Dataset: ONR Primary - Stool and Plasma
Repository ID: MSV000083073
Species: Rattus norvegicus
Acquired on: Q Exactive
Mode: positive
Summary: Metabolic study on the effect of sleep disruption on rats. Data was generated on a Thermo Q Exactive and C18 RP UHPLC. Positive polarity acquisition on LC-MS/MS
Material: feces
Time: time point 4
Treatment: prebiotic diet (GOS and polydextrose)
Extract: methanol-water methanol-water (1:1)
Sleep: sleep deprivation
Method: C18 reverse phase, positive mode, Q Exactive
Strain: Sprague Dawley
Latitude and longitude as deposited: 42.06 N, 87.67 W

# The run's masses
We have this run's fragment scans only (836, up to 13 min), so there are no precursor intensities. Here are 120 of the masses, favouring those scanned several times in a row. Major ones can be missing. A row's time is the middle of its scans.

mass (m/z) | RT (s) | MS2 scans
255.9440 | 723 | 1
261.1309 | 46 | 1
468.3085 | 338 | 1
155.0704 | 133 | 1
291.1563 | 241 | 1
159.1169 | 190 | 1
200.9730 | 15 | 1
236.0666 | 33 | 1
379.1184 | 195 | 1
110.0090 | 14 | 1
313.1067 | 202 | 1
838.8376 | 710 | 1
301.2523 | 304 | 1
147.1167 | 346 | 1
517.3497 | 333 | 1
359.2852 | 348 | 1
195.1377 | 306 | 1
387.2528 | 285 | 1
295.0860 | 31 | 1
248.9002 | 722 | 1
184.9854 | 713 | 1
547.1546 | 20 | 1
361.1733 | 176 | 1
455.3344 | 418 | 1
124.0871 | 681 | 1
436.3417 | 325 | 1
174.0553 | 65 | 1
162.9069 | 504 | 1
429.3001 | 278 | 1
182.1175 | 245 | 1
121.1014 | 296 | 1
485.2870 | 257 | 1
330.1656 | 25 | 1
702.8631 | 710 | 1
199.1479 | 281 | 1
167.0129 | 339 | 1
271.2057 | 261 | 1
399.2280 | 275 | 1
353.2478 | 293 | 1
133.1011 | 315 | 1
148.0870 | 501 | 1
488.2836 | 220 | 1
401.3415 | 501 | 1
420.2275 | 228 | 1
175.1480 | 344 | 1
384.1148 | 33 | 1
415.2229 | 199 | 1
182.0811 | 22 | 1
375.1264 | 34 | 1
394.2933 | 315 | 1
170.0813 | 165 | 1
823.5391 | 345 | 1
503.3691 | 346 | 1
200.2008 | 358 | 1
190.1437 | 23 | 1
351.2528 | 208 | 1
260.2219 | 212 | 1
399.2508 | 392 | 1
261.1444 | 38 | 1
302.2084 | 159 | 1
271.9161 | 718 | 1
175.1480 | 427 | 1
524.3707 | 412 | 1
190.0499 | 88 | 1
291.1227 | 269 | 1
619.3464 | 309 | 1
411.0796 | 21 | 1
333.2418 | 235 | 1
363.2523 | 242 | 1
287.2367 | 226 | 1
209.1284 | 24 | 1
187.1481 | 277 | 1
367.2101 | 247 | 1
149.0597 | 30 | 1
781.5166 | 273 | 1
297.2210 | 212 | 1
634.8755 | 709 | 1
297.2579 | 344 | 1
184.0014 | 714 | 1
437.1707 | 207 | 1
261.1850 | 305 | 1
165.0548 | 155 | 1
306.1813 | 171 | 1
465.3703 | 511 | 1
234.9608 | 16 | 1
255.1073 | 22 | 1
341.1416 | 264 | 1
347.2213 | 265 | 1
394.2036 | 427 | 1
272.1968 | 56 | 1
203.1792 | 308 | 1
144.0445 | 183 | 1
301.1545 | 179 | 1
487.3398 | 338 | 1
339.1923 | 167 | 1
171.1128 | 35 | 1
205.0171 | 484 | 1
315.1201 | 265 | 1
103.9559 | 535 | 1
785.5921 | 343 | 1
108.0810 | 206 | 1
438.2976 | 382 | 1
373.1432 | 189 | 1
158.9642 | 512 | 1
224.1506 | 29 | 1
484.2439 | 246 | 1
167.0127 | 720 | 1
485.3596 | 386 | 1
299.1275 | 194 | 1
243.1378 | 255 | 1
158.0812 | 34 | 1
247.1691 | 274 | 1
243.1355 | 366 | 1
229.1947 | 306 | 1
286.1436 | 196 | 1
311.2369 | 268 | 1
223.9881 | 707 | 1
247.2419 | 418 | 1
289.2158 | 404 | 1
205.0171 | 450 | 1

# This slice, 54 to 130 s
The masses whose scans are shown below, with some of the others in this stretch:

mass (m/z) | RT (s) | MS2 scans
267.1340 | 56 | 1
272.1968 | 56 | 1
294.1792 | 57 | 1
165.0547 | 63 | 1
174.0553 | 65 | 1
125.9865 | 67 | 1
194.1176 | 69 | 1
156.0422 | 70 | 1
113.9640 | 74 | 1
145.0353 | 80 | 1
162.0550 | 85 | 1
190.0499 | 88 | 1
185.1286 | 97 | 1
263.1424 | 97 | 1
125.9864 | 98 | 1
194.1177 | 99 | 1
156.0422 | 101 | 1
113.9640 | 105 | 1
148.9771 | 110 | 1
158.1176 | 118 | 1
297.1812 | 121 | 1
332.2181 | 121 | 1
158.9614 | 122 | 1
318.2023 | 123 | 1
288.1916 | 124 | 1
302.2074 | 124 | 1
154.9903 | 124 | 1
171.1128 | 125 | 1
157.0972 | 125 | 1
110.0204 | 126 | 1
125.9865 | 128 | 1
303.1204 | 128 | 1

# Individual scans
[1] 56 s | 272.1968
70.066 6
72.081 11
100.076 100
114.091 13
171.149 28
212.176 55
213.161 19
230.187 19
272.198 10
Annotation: Tentatively N-[4-[3-acetamidopropyl(acetyl)amino]butyl]acetamide, CC(=O)NCCCCN(CCCNC(C)=O)C(C)=O (C13H25N3O3, [M+H]+). Likely class: Carboxylic acids and derivatives.
Peak assignments:
70.066 = C4H8N+
72.081 = C4H10N+
100.076 = C5H10NO+
114.091 = C6H12NO+
171.149 = C9H19N2O+
212.176 = C11H22N3O+ loss of C2H4O2
213.161 = C11H21N2O2+ loss of C2H5NO
230.187 = C11H24N3O2+ loss of C2H2O
272.198 = C13H26N3O3+ precursor
Chance of each structure for C13H25N3O3 [M+H]+:
N-[4-[3-acetamidopropyl(acetyl)amino]butyl]acetamide, CC(=O)NCCCCN(CCCNC(C)=O)C(C)=O 0.56
none of these 0.44

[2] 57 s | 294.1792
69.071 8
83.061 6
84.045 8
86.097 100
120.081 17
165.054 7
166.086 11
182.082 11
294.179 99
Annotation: Elutes with scan 1, and together they fit one molecule, C13H25N3O3, as [M+H]+ there and [M+Na]+ here. So this ion is probably C13H25N3NaO3+.
Peak assignments:
69.071 = C5H9+
83.061 = C4H7N2+
84.045 = C4H6NO+
86.097 = C5H12N+
120.081 = C8H10N+
166.086 = C9H12NO2+
182.082 = C9H12NO3+
294.179 = C13H25N3NaO3+ precursor

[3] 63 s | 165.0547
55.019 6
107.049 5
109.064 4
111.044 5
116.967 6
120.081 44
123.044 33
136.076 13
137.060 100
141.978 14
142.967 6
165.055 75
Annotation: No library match. No formula scored well. Precursor loses CO to 137.060, C2H2O to 123.044. Fragments with one fitting formula: 123.044 C7H7O2+, 107.049 C7H7O+.

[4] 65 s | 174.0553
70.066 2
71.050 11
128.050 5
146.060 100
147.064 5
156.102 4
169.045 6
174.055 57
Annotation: Tentatively 2-quinolinecarboxylic acid, O=C(O)c1ccc2ccccc2n1 (C10H7NO2, [M+H]+).
Peak assignments:
128.050 = C9H6N+ loss of CH2O2
146.060 = C9H8NO+ loss of CO
174.055 = C10H8NO2+ precursor
Chance of each structure for C10H7NO2 [M+H]+:
2-quinolinecarboxylic acid, O=C(O)c1ccc2ccccc2n1 0.62
none of these 0.38

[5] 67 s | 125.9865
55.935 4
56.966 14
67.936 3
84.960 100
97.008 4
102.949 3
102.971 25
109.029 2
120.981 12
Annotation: Reads as calcium adduct ion (CaC3H4NO2+).

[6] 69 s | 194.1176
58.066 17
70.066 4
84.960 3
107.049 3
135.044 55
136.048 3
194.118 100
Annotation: Tentatively (4-carboxyphenyl)methyl-trimethylazanium, C[N+](C)(C)Cc1ccc(C(=O)O)cc1 (C11H16NO2, [M]+).
Peak assignments:
58.066 = C3H8N+
70.066 = C4H8N+
107.049 = C7H7O+ loss of C4H9NO
135.044 = C8H7O2+ loss of C3H9N
194.118 = C11H16NO2+ precursor
Chance of each structure for C11H16NO2 [M]+:
(4-carboxyphenyl)methyl-trimethylazanium, C[N+](C)(C)Cc1ccc(C(=O)O)cc1 0.57
(3-carboxyphenyl)methyl-trimethylazanium, C[N+](C)(C)Cc1cccc(C(=O)O)c1 0.06
none of these 0.37

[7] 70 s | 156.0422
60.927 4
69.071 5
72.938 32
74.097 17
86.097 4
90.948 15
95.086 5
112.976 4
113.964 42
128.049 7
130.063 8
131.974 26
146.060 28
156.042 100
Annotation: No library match. No formula scored well.

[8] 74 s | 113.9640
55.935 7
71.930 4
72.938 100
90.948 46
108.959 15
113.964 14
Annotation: Likely inorganic or metal-containing ion.

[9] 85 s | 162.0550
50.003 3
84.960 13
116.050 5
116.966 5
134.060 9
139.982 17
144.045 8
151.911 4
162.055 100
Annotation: Tentative composition C9H8NO2+. Possibly formed in the source.

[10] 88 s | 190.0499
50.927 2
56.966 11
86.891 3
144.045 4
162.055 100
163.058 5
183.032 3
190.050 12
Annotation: [M+H]+ of C10H7NO3; a weak lead is Kynurenic acid, O=C(O)c1cc(=O)c2ccccc2[nH]1 or something close to it. Likely class: Quinolines and derivatives.
Peak assignments:
144.045 = C9H6NO+ loss of CH2O2
162.055 = C9H8NO2+ loss of CO
190.050 = C10H8NO3+ precursor
Chance of each structure for C10H7NO3 [M+H]+:
Kynurenic acid, O=C(O)c1cc(=O)c2ccccc2[nH]1 0.39
8-hydroxy-2-quinolinecarboxylic acid, O=C(O)c1ccc2cccc(O)c2n1 0.05
none of these 0.56

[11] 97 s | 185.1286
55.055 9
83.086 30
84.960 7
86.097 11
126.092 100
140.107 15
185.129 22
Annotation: Ion C9H17N2O2+, likely [M+H]+ of C9H16N2O2; structure open.
Peak assignments:
55.055 = C4H7+
83.086 = C6H11+
86.097 = C5H12N+ loss of C4H5NO2
126.092 = C7H12NO+ loss of C2H5NO
140.107 = C8H14NO+ loss of CH3NO
185.129 = C9H17N2O2+ precursor

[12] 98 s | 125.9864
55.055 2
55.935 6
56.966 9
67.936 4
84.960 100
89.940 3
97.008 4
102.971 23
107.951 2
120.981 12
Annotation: Reads as calcium adduct ion (CaC3H4NO2+).

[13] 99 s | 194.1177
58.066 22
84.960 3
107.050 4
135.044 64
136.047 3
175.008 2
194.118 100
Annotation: Tentatively (4-carboxyphenyl)methyl-trimethylazanium, C[N+](C)(C)Cc1ccc(C(=O)O)cc1 (C11H16NO2, [M]+).
Peak assignments:
58.066 = C3H8N+
107.050 = C7H7O+ loss of C4H9NO
135.044 = C8H7O2+ loss of C3H9N
194.118 = C11H16NO2+ precursor
Chance of each structure for C11H16NO2 [M]+:
(4-carboxyphenyl)methyl-trimethylazanium, C[N+](C)(C)Cc1ccc(C(=O)O)cc1 0.58
(3-carboxyphenyl)methyl-trimethylazanium, C[N+](C)(C)Cc1cccc(C(=O)O)c1 0.06
none of these 0.36

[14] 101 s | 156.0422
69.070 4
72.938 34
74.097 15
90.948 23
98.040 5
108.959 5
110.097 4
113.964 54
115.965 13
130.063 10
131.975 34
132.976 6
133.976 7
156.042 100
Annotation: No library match. No formula scored well.

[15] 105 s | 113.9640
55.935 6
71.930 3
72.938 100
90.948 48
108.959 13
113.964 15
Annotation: Likely inorganic or metal-containing ion.

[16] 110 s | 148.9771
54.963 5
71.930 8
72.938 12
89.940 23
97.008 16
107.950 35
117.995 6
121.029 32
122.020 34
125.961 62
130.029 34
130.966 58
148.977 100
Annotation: Likely inorganic or metal-containing ion.

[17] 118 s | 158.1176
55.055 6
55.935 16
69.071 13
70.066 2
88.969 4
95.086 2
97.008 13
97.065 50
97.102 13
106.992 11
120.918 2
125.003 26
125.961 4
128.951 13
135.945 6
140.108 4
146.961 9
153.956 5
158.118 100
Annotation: The ion is C8H16NO2+.

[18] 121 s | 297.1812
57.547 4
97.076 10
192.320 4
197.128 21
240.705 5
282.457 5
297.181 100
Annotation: Tentative composition C15H25N2O4+. This scan alone may not settle the call.
Peak assignments:
97.076 = C5H9N2+
197.128 = C10H17N2O2+
297.181 = C15H25N2O4+ precursor

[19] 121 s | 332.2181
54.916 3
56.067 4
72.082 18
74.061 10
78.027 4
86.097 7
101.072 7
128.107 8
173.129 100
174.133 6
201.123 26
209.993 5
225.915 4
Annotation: Ion C15H30N3O5+, likely [M+H]+ of C15H29N3O5; structure open. Likely class: Carboxylic acids and derivatives.
Peak assignments:
72.082 = C4H10N+
74.061 = C3H8NO+
86.097 = C5H12N+
101.072 = C4H9N2O+
128.107 = C7H14NO+
173.129 = C8H17N2O2+
201.123 = C9H17N2O3+
Chance of each structure for C15H29N3O5 [M+H]+:
Thr-Val-Leu, CC(C)CC(NC(=O)C(NC(=O)C(N)C(C)O)C(C)C)C(=O)O 0.21
Thr-Val-Ile, CCC(C)C(NC(=O)C(NC(=O)C(N)C(C)O)C(C)C)C(=O)O 0.09
none of these 0.70

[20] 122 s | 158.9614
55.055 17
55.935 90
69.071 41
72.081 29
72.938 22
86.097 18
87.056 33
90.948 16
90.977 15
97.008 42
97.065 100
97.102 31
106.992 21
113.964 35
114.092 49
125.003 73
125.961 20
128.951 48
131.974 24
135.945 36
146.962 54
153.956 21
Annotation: Likely salt cluster ion. This scan alone may not settle the call.

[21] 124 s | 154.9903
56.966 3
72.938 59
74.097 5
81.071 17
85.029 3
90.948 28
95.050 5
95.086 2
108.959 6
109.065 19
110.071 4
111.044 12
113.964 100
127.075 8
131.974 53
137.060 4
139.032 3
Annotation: Likely inorganic or metal-containing ion.

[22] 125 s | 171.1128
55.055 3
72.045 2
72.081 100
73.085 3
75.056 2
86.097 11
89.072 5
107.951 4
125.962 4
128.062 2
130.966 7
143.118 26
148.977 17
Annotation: Ion C8H15N2O2+, likely [M+H]+ of C8H14N2O2; structure open. Likely class: Carboxylic acids and derivatives.
Peak assignments:
72.081 = C4H10N+ loss of C4H5NO2
86.097 = C5H12N+ loss of C3H3NO2
89.072 = C3H9N2O+ loss of C5H6O
143.118 = C7H15N2O+ loss of CO
Chance of each structure for C8H14N2O2 [M+H]+:
2-methyl-5-propan-2-yl-2,5-dihydropyrazine-3,6-diol, CC1N=C(O)C(C(C)C)N=C1O 0.35
none of these 0.65

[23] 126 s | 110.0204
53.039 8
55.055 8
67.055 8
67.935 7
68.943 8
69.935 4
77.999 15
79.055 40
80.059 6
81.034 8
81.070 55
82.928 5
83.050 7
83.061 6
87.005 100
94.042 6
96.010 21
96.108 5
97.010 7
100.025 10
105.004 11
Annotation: Likely inorganic or metal-containing ion. This scan alone may not settle the call.

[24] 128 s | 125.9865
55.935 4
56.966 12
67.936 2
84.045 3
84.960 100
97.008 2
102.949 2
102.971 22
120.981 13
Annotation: Reads as calcium adduct ion (CaC3H4NO2+).

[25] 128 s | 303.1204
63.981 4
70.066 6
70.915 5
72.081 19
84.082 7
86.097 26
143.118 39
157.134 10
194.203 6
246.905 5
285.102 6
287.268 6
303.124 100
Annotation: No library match. No formula scored well. Fragments with one fitting formula: 157.134 C8H17N2O+, 143.118 C7H15N2O+, 86.097 C5H12N+, 70.066 C4H8N+. Possible markers: 86.097 (leucine or isoleucine immonium), 70.066 (proline immonium).

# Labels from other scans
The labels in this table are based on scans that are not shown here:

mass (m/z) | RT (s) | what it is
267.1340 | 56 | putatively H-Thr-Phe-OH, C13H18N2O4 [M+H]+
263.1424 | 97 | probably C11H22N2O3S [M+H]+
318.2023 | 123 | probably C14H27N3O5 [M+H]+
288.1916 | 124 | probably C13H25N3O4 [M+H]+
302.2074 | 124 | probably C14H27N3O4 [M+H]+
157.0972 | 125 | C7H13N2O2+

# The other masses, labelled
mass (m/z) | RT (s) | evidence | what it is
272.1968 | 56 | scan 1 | tentatively N-[4-[3-acetamidopropyl(acetyl)amino]butyl]acetamide, C13H25N3O3 [M+H]+
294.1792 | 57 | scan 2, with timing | probably [M+Na]+ of the molecule that gives 272.1968 (C13H25N3O3)
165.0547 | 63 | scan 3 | unassigned
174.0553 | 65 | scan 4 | tentatively 2-quinolinecarboxylic acid, C10H7NO2 [M+H]+
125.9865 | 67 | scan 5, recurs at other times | probably a calcium adduct ion (perhaps background, or a peak's tail)
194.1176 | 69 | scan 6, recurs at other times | tentatively (4-carboxyphenyl)methyl-trimethylazanium, C11H16NO2 [M]+, usually a lab contaminant (perhaps background, or a peak's tail)
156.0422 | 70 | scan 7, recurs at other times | unassigned (perhaps background, or a peak's tail)
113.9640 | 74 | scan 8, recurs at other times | probably an inorganic or metal-containing ion (perhaps background, or a peak's tail)
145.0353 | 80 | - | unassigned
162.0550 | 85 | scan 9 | tentatively C9H8NO2+
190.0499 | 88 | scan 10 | tentatively Kynurenic acid or an isomer, C10H7NO3 [M+H]+
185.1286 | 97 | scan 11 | probably C9H16N2O2 [M+H]+
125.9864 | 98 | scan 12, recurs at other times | probably a calcium adduct ion (perhaps background, or a peak's tail)
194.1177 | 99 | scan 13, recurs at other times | tentatively (4-carboxyphenyl)methyl-trimethylazanium, C11H16NO2 [M]+, usually a lab contaminant (perhaps background, or a peak's tail)
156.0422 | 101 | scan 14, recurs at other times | unassigned (perhaps background, or a peak's tail)
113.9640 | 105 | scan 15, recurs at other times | probably an inorganic or metal-containing ion (perhaps background, or a peak's tail)
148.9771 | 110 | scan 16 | probably an inorganic or metal-containing ion
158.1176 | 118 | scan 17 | probably C8H16NO2+
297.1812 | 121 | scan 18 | tentatively C15H25N2O4+
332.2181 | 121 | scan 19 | probably C15H29N3O5 [M+H]+
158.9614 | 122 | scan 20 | probably a salt cluster ion
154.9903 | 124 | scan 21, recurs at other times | probably an inorganic or metal-containing ion (perhaps background, or a peak's tail)
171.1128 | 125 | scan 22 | probably C8H14N2O2 [M+H]+
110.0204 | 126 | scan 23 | probably an inorganic or metal-containing ion
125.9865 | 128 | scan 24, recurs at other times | probably a calcium adduct ion (perhaps background, or a peak's tail)
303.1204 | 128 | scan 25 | unassigned

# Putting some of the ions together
- At 56 s, 2 masses probably come from one molecule, tentatively N-[4-[3-acetamidopropyl(acetyl)amino]butyl]acetamide (C13H25N3O3): 272.1968 [M+H]+ and 294.1792 [M+Na]+.